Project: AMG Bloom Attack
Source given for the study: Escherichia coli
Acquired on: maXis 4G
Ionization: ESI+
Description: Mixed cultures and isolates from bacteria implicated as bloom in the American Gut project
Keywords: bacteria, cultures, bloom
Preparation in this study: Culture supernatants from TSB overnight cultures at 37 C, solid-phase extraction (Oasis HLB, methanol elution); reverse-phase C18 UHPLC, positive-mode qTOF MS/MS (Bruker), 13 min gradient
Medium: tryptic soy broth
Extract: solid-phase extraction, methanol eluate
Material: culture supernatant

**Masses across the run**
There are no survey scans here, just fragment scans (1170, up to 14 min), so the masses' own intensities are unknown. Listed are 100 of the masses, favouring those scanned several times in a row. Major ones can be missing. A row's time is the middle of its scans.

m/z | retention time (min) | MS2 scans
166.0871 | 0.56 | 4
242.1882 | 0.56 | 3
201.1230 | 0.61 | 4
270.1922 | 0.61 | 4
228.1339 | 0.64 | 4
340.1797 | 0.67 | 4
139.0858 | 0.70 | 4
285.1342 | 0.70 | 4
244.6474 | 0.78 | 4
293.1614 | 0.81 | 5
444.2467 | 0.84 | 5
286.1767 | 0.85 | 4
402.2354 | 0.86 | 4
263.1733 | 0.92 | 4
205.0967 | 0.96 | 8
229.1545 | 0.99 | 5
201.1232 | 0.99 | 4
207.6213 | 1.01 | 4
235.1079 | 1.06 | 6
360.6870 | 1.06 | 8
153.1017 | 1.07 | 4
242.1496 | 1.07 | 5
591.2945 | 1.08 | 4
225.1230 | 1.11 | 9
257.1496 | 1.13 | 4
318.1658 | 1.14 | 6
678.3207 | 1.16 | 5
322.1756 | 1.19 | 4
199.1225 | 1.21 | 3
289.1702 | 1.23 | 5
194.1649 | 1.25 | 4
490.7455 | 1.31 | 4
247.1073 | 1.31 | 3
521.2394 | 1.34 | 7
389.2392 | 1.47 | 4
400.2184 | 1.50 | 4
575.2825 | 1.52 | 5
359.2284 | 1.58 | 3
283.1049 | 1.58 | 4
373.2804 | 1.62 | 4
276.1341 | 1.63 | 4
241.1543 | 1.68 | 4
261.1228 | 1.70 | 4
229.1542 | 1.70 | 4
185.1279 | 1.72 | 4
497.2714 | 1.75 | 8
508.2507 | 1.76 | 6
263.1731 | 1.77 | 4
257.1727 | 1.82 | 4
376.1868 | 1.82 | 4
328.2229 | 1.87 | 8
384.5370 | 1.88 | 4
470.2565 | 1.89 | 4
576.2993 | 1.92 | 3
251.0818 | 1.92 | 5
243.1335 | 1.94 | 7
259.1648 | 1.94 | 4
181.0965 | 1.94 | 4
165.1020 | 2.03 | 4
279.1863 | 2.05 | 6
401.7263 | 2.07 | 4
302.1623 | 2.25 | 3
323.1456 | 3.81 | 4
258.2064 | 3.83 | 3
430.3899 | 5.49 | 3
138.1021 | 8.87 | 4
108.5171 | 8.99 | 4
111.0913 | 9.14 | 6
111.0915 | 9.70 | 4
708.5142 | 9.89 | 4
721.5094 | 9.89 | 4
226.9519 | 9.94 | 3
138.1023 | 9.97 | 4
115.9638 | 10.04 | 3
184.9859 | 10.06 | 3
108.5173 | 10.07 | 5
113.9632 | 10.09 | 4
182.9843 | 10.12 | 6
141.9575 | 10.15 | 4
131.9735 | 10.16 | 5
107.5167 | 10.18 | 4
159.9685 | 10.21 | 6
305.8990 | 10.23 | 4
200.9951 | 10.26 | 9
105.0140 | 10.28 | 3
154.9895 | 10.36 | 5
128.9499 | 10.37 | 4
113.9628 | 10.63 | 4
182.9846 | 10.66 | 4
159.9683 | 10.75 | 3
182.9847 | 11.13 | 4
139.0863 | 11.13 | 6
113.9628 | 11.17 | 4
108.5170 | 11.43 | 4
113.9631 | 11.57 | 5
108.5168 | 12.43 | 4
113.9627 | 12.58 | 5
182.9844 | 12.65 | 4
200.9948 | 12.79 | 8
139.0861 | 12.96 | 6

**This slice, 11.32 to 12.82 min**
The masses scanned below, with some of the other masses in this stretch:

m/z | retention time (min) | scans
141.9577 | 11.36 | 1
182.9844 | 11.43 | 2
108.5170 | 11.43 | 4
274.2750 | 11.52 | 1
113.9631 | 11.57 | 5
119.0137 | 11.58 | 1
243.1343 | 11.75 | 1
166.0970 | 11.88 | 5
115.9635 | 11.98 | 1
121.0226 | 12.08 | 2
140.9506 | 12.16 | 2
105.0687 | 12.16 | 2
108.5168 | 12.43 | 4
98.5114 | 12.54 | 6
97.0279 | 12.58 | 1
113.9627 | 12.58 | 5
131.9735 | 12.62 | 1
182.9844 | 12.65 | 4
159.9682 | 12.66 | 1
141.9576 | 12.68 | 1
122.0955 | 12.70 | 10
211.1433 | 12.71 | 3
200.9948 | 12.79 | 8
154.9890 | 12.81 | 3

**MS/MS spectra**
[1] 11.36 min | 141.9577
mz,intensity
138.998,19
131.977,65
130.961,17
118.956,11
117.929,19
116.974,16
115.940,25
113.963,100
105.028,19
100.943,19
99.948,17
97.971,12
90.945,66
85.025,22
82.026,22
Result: Precursor loses CO to 113.963, C2H2O to 99.948. No formula scored well. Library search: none.

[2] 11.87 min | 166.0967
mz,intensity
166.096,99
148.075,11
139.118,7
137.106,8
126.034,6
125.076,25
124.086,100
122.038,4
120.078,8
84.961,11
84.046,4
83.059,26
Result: Precursor loses C2H2O to 124.086. Ion C8H12N3O+, likely [M+H]+ of C8H11N3O; structure open. This scan alone may not settle the call.

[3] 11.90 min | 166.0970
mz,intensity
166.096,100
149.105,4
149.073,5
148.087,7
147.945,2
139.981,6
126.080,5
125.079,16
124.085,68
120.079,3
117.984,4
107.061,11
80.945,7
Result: Ion C8H12N3O+, likely [M+H]+ of C8H11N3O; structure open.

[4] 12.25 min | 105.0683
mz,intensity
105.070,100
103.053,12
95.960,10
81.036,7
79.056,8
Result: Best ion formula, uncertain: C8H9+.

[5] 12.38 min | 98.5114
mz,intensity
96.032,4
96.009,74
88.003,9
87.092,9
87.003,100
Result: No formula scored well. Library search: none.

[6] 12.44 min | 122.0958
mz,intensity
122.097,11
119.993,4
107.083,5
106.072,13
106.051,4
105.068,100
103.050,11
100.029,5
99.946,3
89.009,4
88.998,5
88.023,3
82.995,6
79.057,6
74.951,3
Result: Precursor loses NH3 to 105.068. Ion formula C8H12N+; adduct and structure open. Class: Benzene and substituted derivatives. This scan alone may not settle the call.

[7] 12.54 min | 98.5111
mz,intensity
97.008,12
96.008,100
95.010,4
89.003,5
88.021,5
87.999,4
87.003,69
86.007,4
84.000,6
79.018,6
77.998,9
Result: No formula scored well. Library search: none.

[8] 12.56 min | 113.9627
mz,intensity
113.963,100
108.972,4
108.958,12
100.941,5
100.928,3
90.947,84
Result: Reads as iron adduct ion (FeC2H4NO+). This scan alone may not settle the call.

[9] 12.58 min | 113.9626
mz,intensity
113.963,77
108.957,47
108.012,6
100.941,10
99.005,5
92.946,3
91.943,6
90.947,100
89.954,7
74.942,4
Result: Likely inorganic or metal-containing ion.

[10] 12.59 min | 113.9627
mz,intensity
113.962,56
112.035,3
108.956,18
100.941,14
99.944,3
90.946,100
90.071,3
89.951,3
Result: Reads as iron adduct ion (FeC2H4NO+). This scan alone may not settle the call.

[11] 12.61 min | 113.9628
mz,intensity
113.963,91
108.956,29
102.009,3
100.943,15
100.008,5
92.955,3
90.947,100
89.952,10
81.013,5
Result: Reads as iron adduct ion (FeC2H4NO+). This scan alone may not settle the call.

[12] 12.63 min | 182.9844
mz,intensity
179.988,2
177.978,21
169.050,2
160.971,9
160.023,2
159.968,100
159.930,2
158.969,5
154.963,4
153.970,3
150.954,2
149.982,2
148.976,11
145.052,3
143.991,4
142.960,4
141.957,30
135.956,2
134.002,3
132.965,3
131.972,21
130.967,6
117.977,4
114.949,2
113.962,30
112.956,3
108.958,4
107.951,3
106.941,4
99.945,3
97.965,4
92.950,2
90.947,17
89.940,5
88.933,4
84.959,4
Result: Likely inorganic or metal-containing ion.

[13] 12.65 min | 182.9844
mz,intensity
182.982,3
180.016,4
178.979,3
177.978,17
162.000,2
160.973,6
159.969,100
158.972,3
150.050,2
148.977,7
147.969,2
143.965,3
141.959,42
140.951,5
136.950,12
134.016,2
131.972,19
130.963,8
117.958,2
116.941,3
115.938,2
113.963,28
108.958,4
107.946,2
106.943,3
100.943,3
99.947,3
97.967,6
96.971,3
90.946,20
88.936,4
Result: Likely inorganic or metal-containing ion.

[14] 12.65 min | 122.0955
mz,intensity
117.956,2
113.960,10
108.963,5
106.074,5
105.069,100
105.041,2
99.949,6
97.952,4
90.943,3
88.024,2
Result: Precursor loses NH3 to 105.069. Ion formula C8H12N+; adduct and structure open. This scan alone may not settle the call.

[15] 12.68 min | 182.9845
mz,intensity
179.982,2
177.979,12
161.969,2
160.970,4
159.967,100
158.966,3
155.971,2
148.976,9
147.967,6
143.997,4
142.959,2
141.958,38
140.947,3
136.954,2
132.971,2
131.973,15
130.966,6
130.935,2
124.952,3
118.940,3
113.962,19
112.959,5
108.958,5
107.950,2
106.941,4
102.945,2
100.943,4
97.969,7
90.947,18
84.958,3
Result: Likely inorganic or metal-containing ion.

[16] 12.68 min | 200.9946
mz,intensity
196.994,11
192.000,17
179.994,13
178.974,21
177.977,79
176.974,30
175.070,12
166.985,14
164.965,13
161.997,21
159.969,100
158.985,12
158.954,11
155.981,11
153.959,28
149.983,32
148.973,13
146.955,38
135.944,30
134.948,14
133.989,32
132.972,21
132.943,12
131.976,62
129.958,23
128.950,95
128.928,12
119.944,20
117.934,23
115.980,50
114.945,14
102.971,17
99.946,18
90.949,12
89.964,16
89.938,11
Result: Likely inorganic or metal-containing ion. This scan alone may not settle the call.

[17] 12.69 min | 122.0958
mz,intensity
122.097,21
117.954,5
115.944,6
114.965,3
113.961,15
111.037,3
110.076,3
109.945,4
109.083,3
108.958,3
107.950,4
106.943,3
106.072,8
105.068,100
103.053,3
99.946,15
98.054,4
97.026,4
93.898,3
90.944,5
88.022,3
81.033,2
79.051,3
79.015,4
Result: Precursor loses NH3 to 105.068. Ion formula C8H12N+; adduct and structure open. This scan alone may not settle the call.

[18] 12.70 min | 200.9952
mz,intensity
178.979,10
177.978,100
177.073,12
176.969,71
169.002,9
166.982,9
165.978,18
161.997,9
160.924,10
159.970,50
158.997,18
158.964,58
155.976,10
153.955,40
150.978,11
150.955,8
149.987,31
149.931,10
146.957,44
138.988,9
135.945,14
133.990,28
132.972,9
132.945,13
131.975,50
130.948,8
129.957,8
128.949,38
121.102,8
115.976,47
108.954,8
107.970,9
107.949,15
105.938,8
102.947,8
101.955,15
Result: Likely inorganic or metal-containing ion.

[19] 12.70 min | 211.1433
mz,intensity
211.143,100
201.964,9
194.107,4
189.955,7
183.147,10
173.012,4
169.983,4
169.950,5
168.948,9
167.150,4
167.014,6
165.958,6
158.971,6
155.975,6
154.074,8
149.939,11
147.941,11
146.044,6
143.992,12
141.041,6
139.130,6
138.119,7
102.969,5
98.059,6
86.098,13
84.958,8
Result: Precursor loses CO to 183.147. Ion formula C11H19N2O2+; adduct and structure open. This scan alone may not settle the call.

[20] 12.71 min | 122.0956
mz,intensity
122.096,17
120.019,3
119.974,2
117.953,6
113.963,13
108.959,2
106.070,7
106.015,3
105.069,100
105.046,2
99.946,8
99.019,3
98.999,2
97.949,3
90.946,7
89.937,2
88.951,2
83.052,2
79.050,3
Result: Precursor loses NH3 to 105.069. Ion formula C8H12N+; adduct and structure open. Class: Benzene and substituted derivatives. This scan alone may not settle the call.

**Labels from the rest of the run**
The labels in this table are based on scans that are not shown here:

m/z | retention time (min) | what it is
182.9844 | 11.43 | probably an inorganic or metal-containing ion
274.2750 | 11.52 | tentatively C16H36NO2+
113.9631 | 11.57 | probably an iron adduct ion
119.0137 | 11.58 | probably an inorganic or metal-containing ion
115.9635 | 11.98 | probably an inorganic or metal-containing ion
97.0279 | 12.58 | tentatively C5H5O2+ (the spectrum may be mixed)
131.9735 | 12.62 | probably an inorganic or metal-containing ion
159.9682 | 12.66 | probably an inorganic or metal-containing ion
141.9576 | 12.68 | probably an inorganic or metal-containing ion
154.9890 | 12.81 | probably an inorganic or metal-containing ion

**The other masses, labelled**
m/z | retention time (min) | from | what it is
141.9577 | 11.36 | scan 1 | unassigned
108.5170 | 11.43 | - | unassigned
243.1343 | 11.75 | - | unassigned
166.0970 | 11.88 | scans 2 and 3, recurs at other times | probably C8H11N3O [M+H]+ (perhaps background, or a peak's tail)
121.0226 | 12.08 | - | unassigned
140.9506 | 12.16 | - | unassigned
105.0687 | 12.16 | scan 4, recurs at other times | tentatively C8H9+ (perhaps background, or a peak's tail)
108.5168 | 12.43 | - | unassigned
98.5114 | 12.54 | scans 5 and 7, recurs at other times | unassigned (perhaps background, or a peak's tail)
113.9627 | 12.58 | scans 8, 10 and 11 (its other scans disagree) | probably an iron adduct ion
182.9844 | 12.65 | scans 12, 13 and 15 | probably an inorganic or metal-containing ion
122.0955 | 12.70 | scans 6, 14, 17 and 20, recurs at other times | probably C8H12N+ (perhaps background, or a peak's tail)
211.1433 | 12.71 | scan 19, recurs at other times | probably C11H19N2O2+ (perhaps background, or a peak's tail)
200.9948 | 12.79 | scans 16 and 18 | probably an inorganic or metal-containing ion